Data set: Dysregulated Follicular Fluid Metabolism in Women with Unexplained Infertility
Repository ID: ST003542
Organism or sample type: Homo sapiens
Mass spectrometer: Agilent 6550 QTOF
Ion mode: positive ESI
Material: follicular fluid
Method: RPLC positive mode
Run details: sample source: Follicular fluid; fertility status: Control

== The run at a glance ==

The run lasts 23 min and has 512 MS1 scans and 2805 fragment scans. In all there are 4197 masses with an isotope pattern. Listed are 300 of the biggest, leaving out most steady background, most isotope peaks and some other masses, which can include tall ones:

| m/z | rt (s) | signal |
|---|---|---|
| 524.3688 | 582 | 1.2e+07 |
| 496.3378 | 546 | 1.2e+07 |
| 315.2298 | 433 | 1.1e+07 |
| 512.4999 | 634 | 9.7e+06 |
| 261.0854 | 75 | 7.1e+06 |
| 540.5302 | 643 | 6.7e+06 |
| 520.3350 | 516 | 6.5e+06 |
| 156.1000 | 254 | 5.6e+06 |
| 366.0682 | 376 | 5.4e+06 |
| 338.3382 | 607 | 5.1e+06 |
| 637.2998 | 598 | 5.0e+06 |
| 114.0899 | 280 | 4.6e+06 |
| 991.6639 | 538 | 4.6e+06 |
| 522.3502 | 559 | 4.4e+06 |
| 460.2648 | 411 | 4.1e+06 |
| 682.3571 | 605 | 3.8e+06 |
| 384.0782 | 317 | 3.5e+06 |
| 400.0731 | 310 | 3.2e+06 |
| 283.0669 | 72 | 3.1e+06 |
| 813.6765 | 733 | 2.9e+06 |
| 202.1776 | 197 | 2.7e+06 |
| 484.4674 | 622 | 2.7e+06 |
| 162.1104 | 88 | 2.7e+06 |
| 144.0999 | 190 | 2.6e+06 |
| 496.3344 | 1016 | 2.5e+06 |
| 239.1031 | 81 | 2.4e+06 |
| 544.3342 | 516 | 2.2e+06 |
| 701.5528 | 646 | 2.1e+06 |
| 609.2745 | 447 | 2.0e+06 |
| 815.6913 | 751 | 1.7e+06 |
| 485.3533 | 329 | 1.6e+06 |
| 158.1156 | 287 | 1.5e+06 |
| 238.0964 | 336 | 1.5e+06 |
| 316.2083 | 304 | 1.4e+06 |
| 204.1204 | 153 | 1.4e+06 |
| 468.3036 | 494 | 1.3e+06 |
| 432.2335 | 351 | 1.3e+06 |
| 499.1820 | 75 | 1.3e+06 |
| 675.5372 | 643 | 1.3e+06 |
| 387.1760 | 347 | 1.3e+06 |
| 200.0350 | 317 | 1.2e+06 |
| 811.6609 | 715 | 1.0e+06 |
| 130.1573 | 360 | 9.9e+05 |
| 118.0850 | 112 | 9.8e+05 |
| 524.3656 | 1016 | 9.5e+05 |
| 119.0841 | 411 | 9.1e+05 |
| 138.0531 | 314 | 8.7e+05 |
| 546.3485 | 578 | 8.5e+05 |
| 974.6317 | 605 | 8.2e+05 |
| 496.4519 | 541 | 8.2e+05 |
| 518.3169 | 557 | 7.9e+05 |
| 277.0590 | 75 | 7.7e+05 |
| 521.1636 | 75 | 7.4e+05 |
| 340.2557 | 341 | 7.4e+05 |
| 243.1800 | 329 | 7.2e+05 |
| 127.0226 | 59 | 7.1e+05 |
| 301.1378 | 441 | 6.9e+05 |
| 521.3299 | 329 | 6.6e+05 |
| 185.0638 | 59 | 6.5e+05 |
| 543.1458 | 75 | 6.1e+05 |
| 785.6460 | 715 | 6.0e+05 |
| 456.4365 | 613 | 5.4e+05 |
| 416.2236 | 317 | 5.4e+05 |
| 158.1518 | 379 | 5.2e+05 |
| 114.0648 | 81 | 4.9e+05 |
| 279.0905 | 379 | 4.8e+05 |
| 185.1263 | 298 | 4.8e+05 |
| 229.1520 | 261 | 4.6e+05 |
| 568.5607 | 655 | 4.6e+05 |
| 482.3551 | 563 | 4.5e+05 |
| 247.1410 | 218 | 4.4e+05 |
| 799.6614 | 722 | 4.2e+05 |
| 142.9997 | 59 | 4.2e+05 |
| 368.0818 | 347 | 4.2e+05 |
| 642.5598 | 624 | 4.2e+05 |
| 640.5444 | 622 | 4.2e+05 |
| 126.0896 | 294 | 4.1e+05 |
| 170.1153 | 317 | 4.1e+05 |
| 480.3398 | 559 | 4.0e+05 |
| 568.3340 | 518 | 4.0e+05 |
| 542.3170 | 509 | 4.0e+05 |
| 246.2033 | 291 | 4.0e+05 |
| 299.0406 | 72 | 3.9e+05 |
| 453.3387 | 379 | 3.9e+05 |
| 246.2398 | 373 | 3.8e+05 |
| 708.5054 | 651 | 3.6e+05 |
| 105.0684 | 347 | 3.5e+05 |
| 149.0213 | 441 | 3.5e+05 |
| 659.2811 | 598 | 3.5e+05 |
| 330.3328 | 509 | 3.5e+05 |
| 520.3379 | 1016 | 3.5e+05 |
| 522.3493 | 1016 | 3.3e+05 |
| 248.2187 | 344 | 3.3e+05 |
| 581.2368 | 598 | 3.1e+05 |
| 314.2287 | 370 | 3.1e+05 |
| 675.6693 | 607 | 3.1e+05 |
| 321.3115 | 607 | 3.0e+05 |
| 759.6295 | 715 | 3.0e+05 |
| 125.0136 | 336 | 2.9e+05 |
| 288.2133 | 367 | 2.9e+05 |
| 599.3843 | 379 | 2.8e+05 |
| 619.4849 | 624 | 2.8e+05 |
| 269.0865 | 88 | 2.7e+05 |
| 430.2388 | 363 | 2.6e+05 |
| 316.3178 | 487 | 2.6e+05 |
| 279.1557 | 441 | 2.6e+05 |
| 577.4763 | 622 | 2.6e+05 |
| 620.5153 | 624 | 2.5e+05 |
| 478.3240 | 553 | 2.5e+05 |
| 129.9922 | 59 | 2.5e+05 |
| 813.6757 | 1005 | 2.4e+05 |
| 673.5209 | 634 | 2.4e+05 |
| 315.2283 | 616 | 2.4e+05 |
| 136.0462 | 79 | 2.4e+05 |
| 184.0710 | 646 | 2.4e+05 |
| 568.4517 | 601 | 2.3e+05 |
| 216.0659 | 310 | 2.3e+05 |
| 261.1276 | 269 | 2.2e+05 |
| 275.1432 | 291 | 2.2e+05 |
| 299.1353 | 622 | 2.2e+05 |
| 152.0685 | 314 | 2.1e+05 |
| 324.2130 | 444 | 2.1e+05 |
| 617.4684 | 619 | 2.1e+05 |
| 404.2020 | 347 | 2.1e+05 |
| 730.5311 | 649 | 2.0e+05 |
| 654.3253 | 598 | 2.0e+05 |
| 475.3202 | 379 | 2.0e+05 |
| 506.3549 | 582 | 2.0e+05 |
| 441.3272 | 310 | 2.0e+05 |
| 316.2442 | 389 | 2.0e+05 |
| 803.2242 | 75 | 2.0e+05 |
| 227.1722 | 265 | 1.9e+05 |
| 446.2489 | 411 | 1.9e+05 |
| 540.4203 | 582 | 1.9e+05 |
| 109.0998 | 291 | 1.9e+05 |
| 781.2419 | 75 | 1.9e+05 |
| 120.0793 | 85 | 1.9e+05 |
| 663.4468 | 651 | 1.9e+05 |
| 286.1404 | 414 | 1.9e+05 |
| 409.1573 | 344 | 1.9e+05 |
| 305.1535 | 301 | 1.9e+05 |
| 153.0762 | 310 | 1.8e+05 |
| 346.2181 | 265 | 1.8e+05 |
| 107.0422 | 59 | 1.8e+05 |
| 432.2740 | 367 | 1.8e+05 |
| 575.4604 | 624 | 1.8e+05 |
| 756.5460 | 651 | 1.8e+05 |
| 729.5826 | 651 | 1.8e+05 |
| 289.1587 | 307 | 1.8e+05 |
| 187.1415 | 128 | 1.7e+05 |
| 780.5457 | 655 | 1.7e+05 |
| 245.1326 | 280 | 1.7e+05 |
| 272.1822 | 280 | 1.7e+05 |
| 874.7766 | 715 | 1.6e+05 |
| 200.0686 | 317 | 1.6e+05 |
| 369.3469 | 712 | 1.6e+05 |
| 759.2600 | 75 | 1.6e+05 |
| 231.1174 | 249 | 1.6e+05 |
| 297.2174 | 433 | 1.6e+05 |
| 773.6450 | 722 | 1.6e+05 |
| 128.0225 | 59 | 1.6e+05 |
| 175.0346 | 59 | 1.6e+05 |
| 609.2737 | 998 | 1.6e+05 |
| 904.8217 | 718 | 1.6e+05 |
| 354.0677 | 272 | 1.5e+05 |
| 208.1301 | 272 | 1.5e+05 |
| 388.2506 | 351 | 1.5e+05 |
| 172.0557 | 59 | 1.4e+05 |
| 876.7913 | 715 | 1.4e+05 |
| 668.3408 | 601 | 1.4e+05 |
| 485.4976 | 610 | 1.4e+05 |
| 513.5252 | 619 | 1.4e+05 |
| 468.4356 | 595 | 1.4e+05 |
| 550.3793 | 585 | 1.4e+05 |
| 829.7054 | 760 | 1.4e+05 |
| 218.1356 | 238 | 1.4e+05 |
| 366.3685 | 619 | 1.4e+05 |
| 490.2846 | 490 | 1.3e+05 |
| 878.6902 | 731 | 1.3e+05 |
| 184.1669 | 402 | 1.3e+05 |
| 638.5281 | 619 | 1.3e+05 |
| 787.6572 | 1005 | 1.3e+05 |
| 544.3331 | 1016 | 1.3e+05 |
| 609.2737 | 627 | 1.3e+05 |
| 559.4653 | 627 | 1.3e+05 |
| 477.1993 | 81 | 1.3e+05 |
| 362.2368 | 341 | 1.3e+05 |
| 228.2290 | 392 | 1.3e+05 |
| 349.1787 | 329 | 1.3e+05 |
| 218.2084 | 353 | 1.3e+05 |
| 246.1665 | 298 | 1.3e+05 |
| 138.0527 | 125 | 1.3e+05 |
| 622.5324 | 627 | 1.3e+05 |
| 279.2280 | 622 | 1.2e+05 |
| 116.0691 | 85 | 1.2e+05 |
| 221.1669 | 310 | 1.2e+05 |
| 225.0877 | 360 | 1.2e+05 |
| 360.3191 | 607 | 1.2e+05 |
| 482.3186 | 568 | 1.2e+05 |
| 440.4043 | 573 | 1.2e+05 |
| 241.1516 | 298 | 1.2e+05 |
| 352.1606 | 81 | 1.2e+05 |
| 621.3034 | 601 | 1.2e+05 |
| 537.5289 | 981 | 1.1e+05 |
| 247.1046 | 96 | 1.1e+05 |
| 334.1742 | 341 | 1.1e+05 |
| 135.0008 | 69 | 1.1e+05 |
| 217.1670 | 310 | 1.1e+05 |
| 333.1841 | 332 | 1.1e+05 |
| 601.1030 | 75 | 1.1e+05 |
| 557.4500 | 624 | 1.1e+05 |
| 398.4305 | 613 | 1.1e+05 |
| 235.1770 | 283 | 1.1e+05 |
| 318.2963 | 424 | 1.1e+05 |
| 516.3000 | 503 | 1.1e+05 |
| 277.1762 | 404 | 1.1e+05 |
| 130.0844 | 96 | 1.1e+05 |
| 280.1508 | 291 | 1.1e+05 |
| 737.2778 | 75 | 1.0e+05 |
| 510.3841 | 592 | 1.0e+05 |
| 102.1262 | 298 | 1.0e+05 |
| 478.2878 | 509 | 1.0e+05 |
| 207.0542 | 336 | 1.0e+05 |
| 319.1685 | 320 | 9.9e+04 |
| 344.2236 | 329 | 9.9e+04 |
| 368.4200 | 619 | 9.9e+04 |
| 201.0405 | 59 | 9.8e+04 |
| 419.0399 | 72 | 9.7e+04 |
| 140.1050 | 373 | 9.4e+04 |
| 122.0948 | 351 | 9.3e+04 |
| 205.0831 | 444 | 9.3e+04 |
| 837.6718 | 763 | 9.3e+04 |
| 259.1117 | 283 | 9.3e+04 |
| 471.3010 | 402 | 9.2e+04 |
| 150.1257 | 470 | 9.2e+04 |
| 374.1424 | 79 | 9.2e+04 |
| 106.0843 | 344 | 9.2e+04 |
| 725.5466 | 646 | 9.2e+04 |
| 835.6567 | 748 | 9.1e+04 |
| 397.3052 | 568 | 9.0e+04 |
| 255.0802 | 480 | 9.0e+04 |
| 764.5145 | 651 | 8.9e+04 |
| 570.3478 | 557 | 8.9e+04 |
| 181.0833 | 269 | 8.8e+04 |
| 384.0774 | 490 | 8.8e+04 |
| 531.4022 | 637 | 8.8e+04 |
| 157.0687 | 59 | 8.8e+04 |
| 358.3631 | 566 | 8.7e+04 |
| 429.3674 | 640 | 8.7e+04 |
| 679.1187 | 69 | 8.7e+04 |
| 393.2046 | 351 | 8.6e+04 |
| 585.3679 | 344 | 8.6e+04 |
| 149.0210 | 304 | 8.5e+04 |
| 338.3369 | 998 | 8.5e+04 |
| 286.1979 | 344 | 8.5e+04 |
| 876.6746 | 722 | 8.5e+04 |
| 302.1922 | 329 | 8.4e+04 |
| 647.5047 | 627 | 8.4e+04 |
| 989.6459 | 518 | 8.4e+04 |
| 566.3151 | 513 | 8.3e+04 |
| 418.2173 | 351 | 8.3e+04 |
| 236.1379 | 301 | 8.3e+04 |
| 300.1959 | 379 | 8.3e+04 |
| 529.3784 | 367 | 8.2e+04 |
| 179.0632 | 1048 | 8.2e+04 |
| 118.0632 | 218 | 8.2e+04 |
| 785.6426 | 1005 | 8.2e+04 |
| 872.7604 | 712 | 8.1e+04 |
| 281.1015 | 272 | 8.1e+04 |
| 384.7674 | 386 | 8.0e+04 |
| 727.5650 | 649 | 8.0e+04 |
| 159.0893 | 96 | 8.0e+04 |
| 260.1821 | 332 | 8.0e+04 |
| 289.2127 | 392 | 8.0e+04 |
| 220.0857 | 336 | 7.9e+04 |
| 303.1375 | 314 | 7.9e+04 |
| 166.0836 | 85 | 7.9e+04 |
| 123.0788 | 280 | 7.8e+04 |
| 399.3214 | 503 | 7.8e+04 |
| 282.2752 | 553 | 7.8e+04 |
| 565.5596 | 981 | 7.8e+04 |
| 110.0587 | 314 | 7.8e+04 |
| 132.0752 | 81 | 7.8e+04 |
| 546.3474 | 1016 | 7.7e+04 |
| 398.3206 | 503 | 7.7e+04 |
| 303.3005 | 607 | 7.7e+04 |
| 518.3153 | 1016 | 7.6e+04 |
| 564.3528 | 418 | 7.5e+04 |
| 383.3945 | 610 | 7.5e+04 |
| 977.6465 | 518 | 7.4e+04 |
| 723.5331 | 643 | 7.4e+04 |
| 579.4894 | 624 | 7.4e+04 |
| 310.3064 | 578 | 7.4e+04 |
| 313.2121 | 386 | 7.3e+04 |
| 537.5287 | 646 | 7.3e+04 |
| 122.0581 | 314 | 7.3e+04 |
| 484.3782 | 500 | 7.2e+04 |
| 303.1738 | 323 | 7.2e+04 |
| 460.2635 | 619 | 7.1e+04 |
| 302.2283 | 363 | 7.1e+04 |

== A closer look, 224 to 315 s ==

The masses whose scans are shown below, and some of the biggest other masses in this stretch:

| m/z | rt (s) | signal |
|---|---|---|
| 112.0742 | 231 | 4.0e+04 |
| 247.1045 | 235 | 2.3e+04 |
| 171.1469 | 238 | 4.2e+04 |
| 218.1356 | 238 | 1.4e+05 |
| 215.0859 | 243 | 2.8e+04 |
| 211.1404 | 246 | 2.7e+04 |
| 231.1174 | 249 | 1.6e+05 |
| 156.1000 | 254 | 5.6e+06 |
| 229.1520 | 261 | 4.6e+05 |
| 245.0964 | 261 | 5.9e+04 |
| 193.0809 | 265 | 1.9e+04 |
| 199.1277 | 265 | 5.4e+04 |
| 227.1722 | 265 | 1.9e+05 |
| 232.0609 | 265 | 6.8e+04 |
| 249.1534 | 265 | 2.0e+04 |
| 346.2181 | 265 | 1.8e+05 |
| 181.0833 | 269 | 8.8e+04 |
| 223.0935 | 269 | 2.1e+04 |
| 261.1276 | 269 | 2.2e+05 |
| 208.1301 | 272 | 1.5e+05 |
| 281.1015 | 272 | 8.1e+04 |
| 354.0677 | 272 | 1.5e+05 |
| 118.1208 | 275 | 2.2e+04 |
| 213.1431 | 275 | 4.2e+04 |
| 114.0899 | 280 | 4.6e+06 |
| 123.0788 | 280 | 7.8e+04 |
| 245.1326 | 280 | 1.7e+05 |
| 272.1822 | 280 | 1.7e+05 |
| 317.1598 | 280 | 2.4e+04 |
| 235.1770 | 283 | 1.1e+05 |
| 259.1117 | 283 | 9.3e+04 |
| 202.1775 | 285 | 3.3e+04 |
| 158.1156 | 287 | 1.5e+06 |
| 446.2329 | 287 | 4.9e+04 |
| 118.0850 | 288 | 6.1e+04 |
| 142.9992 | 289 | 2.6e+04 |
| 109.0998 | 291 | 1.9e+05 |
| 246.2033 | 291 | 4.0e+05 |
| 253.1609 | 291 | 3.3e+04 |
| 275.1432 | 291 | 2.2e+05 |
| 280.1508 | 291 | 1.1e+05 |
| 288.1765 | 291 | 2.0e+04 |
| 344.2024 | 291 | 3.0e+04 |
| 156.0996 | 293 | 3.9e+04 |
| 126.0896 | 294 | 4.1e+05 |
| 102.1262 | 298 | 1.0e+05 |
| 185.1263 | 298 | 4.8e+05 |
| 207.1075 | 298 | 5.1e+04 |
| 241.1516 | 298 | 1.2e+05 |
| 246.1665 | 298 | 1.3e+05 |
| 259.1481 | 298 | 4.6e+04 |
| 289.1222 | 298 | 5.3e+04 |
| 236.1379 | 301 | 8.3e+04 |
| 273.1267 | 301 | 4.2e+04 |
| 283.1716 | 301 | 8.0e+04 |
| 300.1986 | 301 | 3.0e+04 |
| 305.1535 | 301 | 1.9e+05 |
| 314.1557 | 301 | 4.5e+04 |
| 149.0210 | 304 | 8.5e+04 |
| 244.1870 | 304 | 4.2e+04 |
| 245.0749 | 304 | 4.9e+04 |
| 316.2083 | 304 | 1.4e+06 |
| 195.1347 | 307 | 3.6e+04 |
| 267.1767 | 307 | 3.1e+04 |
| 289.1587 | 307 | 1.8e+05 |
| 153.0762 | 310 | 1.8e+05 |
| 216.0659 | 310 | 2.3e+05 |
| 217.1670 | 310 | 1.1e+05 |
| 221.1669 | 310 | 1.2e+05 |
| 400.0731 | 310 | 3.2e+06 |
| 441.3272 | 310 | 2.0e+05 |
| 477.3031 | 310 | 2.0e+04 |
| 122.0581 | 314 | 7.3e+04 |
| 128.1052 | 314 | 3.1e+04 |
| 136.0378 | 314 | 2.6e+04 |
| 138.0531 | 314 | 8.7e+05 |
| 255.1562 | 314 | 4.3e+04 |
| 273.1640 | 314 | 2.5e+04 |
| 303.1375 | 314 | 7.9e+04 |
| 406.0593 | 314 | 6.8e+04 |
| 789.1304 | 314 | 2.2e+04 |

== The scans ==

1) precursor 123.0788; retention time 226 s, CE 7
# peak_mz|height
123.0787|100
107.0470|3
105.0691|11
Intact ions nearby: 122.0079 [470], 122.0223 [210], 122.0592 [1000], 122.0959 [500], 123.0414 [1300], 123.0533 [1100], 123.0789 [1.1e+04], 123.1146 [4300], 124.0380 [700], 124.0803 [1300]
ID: Ion formula C8H11O+; adduct and structure open. This scan alone may not settle the call.
Fragment ions: 105.0691 C8H9+ (H2O lost) | 123.0787 C8H11O+ (precursor)

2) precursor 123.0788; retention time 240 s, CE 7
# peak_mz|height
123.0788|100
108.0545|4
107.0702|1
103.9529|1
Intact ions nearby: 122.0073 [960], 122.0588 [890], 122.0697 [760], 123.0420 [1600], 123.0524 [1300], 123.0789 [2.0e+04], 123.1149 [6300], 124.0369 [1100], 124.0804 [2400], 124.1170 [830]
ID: Ion formula C8H11O+; adduct and structure open. This scan alone may not settle the call.

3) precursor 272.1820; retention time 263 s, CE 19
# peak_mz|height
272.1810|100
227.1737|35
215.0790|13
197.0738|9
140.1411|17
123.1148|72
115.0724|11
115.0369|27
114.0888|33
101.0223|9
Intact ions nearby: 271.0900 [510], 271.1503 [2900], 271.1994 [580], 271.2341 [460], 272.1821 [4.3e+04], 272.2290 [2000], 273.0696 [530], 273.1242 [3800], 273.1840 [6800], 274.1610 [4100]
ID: Neutral losses: C5H8O4 to 140.1411. Formula: undetermined. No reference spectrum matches.

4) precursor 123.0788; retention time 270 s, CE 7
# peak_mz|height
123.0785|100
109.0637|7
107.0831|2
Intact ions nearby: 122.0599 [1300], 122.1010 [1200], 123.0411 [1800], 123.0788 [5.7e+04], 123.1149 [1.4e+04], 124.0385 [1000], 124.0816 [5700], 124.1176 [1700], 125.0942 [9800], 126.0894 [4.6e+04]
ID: C8H11O+; most likely C8H10O as [M+H]+. No structure assigned.
Chance of each structure for C8H10O [M+H]+: 4-Methylanisole, COc1ccc(C)cc1 17% | none of these 83%
Fragment ions: 109.0637 C7H9O+ (CH2 lost) | 123.0785 C8H11O+ (precursor)

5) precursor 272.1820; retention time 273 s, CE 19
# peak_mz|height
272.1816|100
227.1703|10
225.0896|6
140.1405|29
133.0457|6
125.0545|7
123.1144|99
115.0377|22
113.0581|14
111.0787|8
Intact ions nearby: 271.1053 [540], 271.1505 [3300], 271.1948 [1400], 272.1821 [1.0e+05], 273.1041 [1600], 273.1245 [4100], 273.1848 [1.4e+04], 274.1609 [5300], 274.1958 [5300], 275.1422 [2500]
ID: Best ion formula, uncertain: C14H26NO4+. This scan alone may not settle the call. Some main peaks are unassigned, so the spectrum may be mixed.

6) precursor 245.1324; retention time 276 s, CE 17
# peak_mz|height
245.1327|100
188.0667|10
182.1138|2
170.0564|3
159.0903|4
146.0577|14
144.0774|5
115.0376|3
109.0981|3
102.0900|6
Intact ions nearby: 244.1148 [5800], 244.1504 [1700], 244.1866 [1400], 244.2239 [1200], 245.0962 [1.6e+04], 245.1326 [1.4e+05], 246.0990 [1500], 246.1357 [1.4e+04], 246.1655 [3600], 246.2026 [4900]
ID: Formula: undetermined. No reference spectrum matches.

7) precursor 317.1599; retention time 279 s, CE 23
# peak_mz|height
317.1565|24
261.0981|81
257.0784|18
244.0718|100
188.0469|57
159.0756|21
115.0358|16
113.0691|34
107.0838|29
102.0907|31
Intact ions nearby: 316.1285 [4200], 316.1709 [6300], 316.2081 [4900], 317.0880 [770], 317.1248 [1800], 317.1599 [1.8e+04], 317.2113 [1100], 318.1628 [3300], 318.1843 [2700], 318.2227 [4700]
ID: Neutral losses: C4H8 to 261.0981. By mass alone: 113.0691 C5H9N2O+, 107.0838 C8H11+, 102.0907 C5H12NO+. Formula: undetermined. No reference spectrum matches.

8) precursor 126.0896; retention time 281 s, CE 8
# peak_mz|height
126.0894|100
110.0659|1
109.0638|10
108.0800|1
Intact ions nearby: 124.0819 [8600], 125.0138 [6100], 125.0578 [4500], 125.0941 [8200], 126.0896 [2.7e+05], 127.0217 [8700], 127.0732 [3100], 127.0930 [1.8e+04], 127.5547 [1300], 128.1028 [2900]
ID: Ion formula C7H12NO+; adduct and structure open. This scan alone may not settle the call.
Fragment ions: 108.0800 C7H10N+ (H2O lost) | 109.0638 C7H9O+ (NH3 lost) | 126.0894 C7H12NO+ (precursor)

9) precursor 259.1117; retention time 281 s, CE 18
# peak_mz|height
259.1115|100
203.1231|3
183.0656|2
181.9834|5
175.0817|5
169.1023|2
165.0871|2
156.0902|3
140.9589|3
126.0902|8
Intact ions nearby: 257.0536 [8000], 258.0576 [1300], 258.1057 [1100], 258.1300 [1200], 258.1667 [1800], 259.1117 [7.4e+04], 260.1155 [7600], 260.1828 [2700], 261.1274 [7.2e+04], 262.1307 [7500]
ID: Formula: undetermined. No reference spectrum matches.

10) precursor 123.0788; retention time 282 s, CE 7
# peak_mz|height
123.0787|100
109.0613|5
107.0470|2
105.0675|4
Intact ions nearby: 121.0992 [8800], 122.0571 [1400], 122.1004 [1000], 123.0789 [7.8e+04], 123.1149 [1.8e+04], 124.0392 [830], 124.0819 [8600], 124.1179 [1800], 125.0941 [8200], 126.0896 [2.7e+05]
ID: Ion formula C8H11O+; adduct and structure open. This scan alone may not settle the call.

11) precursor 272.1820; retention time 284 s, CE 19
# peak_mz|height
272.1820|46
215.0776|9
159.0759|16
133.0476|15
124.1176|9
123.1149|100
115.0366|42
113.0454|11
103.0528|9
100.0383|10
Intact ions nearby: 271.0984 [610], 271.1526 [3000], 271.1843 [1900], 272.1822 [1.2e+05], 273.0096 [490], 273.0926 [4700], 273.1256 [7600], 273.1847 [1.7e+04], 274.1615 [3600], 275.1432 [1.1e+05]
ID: Best ion formula, uncertain: C14H26NO4+. This scan alone may not settle the call.
Fragment ions: 100.0383 C4H6NO2+ | 103.0528 C8H7+ | 123.1149 C9H15+ | 133.0476 C5H9O4+ | 272.1820 C14H26NO4+ (precursor)

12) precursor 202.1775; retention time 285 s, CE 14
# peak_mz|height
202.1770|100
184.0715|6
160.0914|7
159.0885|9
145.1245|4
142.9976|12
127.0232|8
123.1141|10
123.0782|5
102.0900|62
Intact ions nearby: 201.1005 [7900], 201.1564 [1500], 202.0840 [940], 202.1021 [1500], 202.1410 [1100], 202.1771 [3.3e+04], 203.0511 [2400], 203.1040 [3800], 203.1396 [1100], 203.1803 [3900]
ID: Tentatively 4-Hydroxy-1-(2-hydroxyethyl)-2,2,6,6-tetramethylpiperidine, CC1(C)CC(O)CC(C)(C)N1CCO (C11H23NO2, [M+H]+). Class: Piperidines. This scan alone may not settle the call.
Chance of each structure for C11H23NO2 [M+H]+: 4-Hydroxy-1-(2-hydroxyethyl)-2,2,6,6-tetramethylpiperidine, CC1(C)CC(O)CC(C)(C)N1CCO 66% | 1-(2-hydroxyethyl)-2,2,5,6-tetramethylpiperidin-4-ol, CC1C(O)CC(C)(C)N(CCO)C1C 3% | none of these 31%
Fragment ions: 102.0900 C5H12NO+ | 202.1770 C11H24NO2+ (precursor)

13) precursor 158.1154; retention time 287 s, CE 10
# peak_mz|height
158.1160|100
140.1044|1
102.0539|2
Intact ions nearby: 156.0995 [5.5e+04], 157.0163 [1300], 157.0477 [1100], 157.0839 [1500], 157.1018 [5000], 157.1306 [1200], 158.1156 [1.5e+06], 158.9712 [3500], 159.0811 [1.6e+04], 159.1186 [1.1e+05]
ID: Best ion formula, uncertain: C8H16NO2+.
Fragment ions: 102.0539 C4H8NO2+ (C4H8 lost) | 158.1160 C8H16NO2+ (precursor)

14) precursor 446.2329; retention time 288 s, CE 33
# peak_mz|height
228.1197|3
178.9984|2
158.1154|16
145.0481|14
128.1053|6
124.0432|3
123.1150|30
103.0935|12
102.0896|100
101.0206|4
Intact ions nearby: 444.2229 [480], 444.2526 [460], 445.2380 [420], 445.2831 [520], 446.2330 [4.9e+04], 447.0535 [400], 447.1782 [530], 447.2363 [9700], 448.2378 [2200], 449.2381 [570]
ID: Best ion formula, uncertain: C21H36NO9+.
Chance of each structure for C21H35NO9 [M+H]+: CC1(C)CC(OC(=O)CCC(=O)OCCOC(=O)CCC(=O)O)CC(C)(C)N1CCO (in silico) 21% | none of these 79%
Fragment ions: 102.0896 C5H12NO+ | 123.1150 C9H15+ | 128.1053 C7H14NO+ | 145.0481 C6H9O4+ | 158.1154 C8H16NO2+

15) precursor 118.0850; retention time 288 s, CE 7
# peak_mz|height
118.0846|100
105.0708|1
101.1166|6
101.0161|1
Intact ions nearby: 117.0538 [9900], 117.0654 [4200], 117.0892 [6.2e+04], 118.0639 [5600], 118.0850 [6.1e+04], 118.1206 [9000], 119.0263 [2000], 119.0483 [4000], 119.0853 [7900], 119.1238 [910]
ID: Best ion formula, uncertain: C5H12NO2+.

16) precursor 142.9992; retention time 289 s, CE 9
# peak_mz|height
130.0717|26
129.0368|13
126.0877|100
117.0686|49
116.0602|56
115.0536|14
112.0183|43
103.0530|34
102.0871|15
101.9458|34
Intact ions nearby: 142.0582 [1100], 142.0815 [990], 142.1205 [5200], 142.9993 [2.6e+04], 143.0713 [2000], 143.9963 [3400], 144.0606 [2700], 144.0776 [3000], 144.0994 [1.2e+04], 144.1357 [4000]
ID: Formula: undetermined. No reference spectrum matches.

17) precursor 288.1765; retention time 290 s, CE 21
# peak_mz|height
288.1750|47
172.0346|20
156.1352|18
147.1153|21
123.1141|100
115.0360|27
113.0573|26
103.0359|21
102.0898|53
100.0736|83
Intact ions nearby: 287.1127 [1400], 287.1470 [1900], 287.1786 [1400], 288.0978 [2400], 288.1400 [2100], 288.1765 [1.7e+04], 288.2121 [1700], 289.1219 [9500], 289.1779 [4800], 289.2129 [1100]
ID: Neutral losses: C5H8O4 to 156.1352. By mass alone: 147.1153 C11H15+. Formula: undetermined. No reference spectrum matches.

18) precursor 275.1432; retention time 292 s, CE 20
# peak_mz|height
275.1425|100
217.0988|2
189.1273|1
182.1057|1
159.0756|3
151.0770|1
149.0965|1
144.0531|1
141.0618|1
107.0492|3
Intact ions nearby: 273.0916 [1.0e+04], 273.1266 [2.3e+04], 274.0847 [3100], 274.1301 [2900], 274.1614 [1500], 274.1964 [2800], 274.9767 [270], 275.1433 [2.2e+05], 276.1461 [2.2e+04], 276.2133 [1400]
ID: Formula: undetermined. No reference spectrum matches.

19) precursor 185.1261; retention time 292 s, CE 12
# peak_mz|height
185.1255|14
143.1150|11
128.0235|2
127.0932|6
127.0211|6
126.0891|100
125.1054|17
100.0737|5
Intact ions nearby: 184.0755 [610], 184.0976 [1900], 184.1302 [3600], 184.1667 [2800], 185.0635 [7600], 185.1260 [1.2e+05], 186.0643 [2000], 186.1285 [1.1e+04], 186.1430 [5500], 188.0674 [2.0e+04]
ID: Ion formula C9H17N2O2+; adduct and structure open. This scan alone may not settle the call. Some main peaks are unassigned, so the spectrum may be mixed.

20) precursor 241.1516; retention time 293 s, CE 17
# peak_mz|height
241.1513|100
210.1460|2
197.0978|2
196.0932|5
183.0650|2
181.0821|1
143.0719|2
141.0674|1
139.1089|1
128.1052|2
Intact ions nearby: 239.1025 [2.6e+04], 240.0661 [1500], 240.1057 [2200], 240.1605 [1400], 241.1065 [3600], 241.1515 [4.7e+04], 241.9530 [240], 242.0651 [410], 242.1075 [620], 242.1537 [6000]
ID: Ion formula C12H21N2O3+; adduct and structure open. This scan alone may not settle the call.

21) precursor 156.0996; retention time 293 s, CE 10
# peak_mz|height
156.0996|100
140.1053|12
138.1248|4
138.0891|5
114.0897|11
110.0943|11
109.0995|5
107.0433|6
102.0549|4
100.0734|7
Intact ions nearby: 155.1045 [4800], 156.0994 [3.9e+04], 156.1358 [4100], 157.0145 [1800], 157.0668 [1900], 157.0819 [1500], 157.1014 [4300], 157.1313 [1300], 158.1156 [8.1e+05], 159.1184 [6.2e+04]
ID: Neutral losses: H2O to 138.0891, C2H2O to 114.0897, CH2O2 to 110.0943. By mass alone: 109.0995 C8H13+. Formula: undetermined. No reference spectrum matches.

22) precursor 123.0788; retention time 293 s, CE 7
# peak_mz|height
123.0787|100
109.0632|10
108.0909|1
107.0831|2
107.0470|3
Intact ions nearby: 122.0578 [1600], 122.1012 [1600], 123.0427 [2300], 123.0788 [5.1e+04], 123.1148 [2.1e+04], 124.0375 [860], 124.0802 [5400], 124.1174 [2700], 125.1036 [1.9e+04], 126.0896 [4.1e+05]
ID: C8H11O+; most likely C8H10O as [M+H]+. No structure assigned. This scan alone may not settle the call.
Chance of each structure for C8H10O [M+H]+: 4-Methylanisole, COc1ccc(C)cc1 31% | 2-methoxy-6-methylidenecyclohexa-1,3-diene, C=C1C=C(OC)C=CC1 9% | 2,5-dimethyloxepine, CC1=CC=C(C)OC=C1 6% | 4-Methylbenzyl alcohol, Cc1ccc(CO)cc1 3% | none of these 51%
Fragment ions: 109.0632 C7H9O+ (CH2 lost) | 123.0787 C8H11O+ (precursor)

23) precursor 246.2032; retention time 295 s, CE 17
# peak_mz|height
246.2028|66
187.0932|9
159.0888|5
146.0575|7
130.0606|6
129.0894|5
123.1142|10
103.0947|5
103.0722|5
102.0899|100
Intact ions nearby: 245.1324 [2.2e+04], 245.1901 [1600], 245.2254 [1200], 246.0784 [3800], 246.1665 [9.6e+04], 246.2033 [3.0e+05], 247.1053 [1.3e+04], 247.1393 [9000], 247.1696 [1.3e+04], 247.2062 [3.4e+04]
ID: C13H28NO3+; most likely C13H27NO3 as [M+H]+. No structure assigned. This scan alone may not settle the call.
Chance of each structure: CC1(C)CC(O)CC(C)(C)N1CCOCCO as [M+H]+ (in silico) 14% | CC1(C)CC(O)CC(C)(C)N1C(C)(O)CCO as [M+H]+ 4% | CC(C)(O)CON1C(C)(C)CC(O)CC1(C)C as [M+H]+ 4% | CC1(C)CC(O)CC(C)(C)[N+]1(CCO)CCO as [M]+ 3% | none of these 75%
Fragment ions: 102.0899 C5H12NO+ | 129.0894 C7H13O2+ | 246.2028 C13H28NO3+ (precursor)

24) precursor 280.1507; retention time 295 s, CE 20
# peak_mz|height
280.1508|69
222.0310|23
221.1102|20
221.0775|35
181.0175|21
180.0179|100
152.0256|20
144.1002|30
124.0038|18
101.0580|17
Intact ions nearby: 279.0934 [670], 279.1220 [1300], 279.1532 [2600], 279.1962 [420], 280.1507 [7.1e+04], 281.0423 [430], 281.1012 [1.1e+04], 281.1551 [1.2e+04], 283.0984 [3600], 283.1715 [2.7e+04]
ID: Best ion formula, uncertain: C15H22NO4+. This scan alone may not settle the call. Some main peaks are unassigned, so the spectrum may be mixed.

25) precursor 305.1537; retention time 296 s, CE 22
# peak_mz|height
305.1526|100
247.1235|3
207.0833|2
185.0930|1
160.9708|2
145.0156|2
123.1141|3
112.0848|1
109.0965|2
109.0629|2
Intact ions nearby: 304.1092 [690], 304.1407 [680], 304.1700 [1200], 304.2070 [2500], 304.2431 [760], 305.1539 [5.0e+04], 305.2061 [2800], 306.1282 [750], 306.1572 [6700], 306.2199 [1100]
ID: Best ion formula, uncertain: C12H26NaO7+. This ion alone may not settle the call.

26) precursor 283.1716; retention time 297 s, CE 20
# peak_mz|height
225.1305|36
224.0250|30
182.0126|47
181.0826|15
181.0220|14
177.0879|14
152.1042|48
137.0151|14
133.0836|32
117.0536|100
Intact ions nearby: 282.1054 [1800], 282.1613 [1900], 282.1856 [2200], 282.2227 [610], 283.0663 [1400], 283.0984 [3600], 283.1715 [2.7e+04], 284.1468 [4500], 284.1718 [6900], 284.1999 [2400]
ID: Appears at about the same time as scan 25, and together they fit one molecule, C12H26O7, as [M+Na]+ there and [M+H]+ here. Going by this scan only: Formula: undetermined. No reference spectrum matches.

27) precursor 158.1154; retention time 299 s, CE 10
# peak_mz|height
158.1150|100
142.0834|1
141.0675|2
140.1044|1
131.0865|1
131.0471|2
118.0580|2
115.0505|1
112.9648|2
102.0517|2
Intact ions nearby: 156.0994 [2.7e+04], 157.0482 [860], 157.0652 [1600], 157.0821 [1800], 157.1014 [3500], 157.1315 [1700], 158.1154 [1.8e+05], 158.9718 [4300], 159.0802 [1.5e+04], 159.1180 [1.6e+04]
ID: Ion formula C8H16NO2+; adduct and structure open. This scan alone may not settle the call.

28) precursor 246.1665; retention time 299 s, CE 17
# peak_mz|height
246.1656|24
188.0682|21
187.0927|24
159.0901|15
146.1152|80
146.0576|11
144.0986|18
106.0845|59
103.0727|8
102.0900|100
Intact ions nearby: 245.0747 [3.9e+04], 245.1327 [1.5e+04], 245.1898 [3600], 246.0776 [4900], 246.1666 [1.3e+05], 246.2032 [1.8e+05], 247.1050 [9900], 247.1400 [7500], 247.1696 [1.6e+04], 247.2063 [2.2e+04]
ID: Best ion formula, uncertain: C12H24NO4+. This scan alone may not settle the call. The spectrum may be mixed.

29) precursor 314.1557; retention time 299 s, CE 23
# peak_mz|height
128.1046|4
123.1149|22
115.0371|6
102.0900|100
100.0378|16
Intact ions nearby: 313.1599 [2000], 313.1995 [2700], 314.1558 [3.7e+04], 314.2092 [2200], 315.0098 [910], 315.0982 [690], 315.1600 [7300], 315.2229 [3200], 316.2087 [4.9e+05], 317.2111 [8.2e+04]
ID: Ion formula C13H25NNaO6+; adduct and structure open. This ion alone may not settle the call.
Fragment ions: 100.0378 C4H6NO2+ | 102.0900 C5H12NO+ | 115.0371 C5H7O3+ | 123.1149 C9H15+

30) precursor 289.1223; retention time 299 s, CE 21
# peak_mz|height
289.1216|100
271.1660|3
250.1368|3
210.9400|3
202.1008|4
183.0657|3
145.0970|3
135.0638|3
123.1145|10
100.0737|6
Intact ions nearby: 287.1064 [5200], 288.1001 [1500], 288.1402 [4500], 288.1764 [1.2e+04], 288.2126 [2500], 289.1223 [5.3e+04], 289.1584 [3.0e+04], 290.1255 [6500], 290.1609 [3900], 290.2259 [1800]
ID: Formula: undetermined. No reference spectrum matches.

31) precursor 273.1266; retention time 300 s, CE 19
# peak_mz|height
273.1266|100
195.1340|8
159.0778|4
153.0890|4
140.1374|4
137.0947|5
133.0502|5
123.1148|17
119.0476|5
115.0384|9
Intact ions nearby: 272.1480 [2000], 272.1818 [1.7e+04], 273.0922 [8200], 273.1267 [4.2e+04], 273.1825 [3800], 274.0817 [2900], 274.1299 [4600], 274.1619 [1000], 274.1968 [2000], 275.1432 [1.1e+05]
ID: By mass alone: 115.0384 C5H7O3+. Formula: undetermined. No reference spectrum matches.

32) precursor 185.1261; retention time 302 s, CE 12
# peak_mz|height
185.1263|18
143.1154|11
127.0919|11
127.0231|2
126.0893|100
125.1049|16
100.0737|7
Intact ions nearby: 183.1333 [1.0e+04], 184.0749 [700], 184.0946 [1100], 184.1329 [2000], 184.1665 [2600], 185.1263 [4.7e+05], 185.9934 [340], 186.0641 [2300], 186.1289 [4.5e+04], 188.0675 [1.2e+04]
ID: Ion formula C9H17N2O2+; adduct and structure open. This scan alone may not settle the call. Some main peaks are unassigned, so the spectrum may be mixed.

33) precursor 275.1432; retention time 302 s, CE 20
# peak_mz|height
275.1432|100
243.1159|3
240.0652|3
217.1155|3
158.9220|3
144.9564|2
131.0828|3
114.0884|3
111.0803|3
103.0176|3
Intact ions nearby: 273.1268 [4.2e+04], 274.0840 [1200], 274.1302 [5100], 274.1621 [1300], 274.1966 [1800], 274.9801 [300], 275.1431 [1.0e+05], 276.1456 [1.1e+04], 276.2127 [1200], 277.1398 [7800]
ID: Neutral losses: CH4O to 243.1159. By mass alone: 111.0803 C7H11O+. Formula: undetermined. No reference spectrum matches.

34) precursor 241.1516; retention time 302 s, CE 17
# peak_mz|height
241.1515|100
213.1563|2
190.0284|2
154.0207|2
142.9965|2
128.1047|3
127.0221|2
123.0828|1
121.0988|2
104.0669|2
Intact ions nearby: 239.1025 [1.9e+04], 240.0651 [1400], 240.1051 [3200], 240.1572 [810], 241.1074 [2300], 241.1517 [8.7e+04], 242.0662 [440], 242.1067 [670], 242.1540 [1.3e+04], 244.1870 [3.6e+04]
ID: Ion formula C12H21N2O3+; adduct and structure open. This scan alone may not settle the call.

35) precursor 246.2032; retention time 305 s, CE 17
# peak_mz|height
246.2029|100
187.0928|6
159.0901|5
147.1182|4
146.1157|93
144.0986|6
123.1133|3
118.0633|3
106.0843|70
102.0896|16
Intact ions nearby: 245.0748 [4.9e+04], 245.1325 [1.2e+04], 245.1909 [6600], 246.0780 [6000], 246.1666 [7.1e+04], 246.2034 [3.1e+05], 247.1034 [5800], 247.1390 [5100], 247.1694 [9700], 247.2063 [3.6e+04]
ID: C13H28NO3+; most likely C13H27NO3 as [M+H]+. No structure assigned. This scan alone may not settle the call.
Chance of each structure: CC1(C)CC(O)CC(C)(C)N1CCOCCO as [M+H]+ (in silico) 14% | CC1(C)CC(O)CC(C)(C)N1C(C)(O)CCO as [M+H]+ 4% | CC(C)(O)CON1C(C)(C)CC(O)CC1(C)C as [M+H]+ 4% | CC1(C)CC(O)CC(C)(C)[N+]1(CCO)CCO as [M]+ 3% | none of these 75%
Fragment ions: 102.0896 C5H12NO+ | 146.1157 C7H16NO2+ | 246.2029 C13H28NO3+ (precursor)

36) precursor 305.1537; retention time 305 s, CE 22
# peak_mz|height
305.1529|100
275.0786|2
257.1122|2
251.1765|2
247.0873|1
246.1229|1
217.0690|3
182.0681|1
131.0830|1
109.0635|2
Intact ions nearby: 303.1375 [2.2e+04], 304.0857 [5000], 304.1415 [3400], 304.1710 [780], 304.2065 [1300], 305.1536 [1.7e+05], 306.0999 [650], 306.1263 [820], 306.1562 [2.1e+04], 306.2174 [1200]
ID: Best ion formula, uncertain: C12H26NaO7+. This ion alone may not settle the call.

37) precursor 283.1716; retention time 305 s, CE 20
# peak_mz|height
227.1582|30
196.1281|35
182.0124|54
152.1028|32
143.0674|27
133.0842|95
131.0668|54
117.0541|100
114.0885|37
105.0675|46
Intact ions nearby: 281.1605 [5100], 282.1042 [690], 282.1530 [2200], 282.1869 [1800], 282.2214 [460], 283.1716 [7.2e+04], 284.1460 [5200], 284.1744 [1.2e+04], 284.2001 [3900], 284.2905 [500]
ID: Elutes with scan 25, and together they fit one molecule, C12H26O7, as [M+Na]+ there and [M+H]+ here. Without that clue: Formula: undetermined. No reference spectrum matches.

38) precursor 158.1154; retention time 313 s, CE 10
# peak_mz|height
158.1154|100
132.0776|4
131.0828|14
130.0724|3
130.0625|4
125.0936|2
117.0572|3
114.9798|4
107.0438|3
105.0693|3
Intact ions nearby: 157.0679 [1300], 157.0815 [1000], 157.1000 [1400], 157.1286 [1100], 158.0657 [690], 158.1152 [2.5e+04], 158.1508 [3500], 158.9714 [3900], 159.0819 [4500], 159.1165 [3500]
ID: Best ion formula, uncertain: C8H16NO2+. This scan alone may not settle the call.

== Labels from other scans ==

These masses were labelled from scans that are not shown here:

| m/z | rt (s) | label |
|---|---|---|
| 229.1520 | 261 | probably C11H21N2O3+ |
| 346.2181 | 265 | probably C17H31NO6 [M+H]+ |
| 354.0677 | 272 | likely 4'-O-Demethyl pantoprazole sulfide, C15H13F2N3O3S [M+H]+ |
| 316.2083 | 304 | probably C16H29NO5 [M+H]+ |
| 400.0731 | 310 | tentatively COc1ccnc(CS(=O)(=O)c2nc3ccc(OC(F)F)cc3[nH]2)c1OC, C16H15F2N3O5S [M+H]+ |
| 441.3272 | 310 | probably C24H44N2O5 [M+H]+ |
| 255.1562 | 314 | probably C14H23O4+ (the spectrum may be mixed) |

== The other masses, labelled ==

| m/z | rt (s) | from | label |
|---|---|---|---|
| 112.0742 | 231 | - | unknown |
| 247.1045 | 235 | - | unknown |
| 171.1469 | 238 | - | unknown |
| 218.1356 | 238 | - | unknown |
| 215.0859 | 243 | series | likely an ethoxylated polymer, one of a series with steps of C2H4O |
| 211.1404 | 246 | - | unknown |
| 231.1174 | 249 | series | likely an ethoxylated polymer, one of a series with steps of C2H4O |
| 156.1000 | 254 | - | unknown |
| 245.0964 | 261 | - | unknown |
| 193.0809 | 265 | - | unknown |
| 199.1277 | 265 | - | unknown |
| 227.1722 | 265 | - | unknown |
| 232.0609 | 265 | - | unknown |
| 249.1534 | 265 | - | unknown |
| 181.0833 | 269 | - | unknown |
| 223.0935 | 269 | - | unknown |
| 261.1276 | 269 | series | likely an ethoxylated polymer, one of a series with steps of C2H4O |
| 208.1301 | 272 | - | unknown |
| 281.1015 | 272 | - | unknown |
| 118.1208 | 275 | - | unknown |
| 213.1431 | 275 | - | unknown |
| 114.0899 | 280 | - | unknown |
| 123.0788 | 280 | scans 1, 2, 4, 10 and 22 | probably C8H10O [M+H]+ |
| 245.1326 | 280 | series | likely an ethoxylated polymer, one of a series with steps of C2H4O |
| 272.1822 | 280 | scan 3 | unknown |
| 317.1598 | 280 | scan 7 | unknown |
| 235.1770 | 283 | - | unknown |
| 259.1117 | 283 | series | likely an ethoxylated polymer, one of a series with steps of C2H4O |
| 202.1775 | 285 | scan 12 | tentatively 4-Hydroxy-1-(2-hydroxyethyl)-2,2,6,6-tetramethylpiperidine, C11H23NO2 [M+H]+, usually a lab contaminant |
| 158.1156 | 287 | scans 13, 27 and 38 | tentatively C8H16NO2+ |
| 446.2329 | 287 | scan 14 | tentatively C21H36NO9+ |
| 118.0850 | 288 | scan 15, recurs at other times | tentatively C5H12NO2+ (perhaps background, or a peak's tail) |
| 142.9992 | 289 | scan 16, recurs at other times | unknown (perhaps background, or a peak's tail) |
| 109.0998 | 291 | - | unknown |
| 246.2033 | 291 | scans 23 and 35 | probably C13H27NO3 [M+H]+ |
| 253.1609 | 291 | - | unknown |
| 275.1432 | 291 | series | likely an ethoxylated polymer, one of a series with steps of C2H4O |
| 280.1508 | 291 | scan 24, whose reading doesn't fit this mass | unknown |
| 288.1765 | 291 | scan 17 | unknown |
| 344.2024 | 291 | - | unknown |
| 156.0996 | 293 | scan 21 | unknown |
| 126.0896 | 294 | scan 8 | probably C7H12NO+ |
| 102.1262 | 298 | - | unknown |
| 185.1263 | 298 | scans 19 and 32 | probably C9H17N2O2+ (the spectrum may be mixed) |
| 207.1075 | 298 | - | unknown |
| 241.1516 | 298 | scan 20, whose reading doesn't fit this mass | unknown |
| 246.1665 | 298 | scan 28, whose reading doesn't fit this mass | unknown |
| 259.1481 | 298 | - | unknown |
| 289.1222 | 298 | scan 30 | unknown |
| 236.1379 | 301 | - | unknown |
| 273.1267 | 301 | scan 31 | unknown |
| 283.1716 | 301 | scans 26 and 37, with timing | probably [M+H]+ of the molecule that gives 305.1535 (tentatively C12H26O7), in a PEG-type series, so probably a contaminant |
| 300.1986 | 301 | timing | probably [M+NH4]+ of the molecule that gives 305.1535 (tentatively C12H26O7), in a PEG-type series, so probably a contaminant |
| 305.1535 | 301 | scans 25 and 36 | tentatively C12H26NaO7+, which with 283.1716 and 300.1986 fits [M+Na]+ of C12H26O7, in a PEG-type series, so probably a contaminant |
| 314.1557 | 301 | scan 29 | probably C13H25NNaO6+ |
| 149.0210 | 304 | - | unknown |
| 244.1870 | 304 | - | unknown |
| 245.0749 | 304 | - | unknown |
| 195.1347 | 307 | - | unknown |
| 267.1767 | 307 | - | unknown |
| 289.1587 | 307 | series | likely an ethoxylated polymer, one of a series with steps of C2H4O |
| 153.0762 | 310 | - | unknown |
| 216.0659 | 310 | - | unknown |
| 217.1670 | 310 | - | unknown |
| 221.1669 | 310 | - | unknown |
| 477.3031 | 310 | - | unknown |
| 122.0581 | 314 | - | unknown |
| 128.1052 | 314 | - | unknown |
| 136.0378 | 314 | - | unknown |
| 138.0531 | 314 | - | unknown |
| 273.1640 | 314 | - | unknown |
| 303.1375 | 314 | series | likely an ethoxylated polymer, one of a series with steps of C2H4O |
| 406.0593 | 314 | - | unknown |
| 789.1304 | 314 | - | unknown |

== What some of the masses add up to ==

- At 301 s, 3 masses probably come from one molecule, C12H26O7, in a PEG-type series, so probably a contaminant: 305.1535 [M+Na]+, 283.1716 [M+H]+ and 300.1986 [M+NH4]+.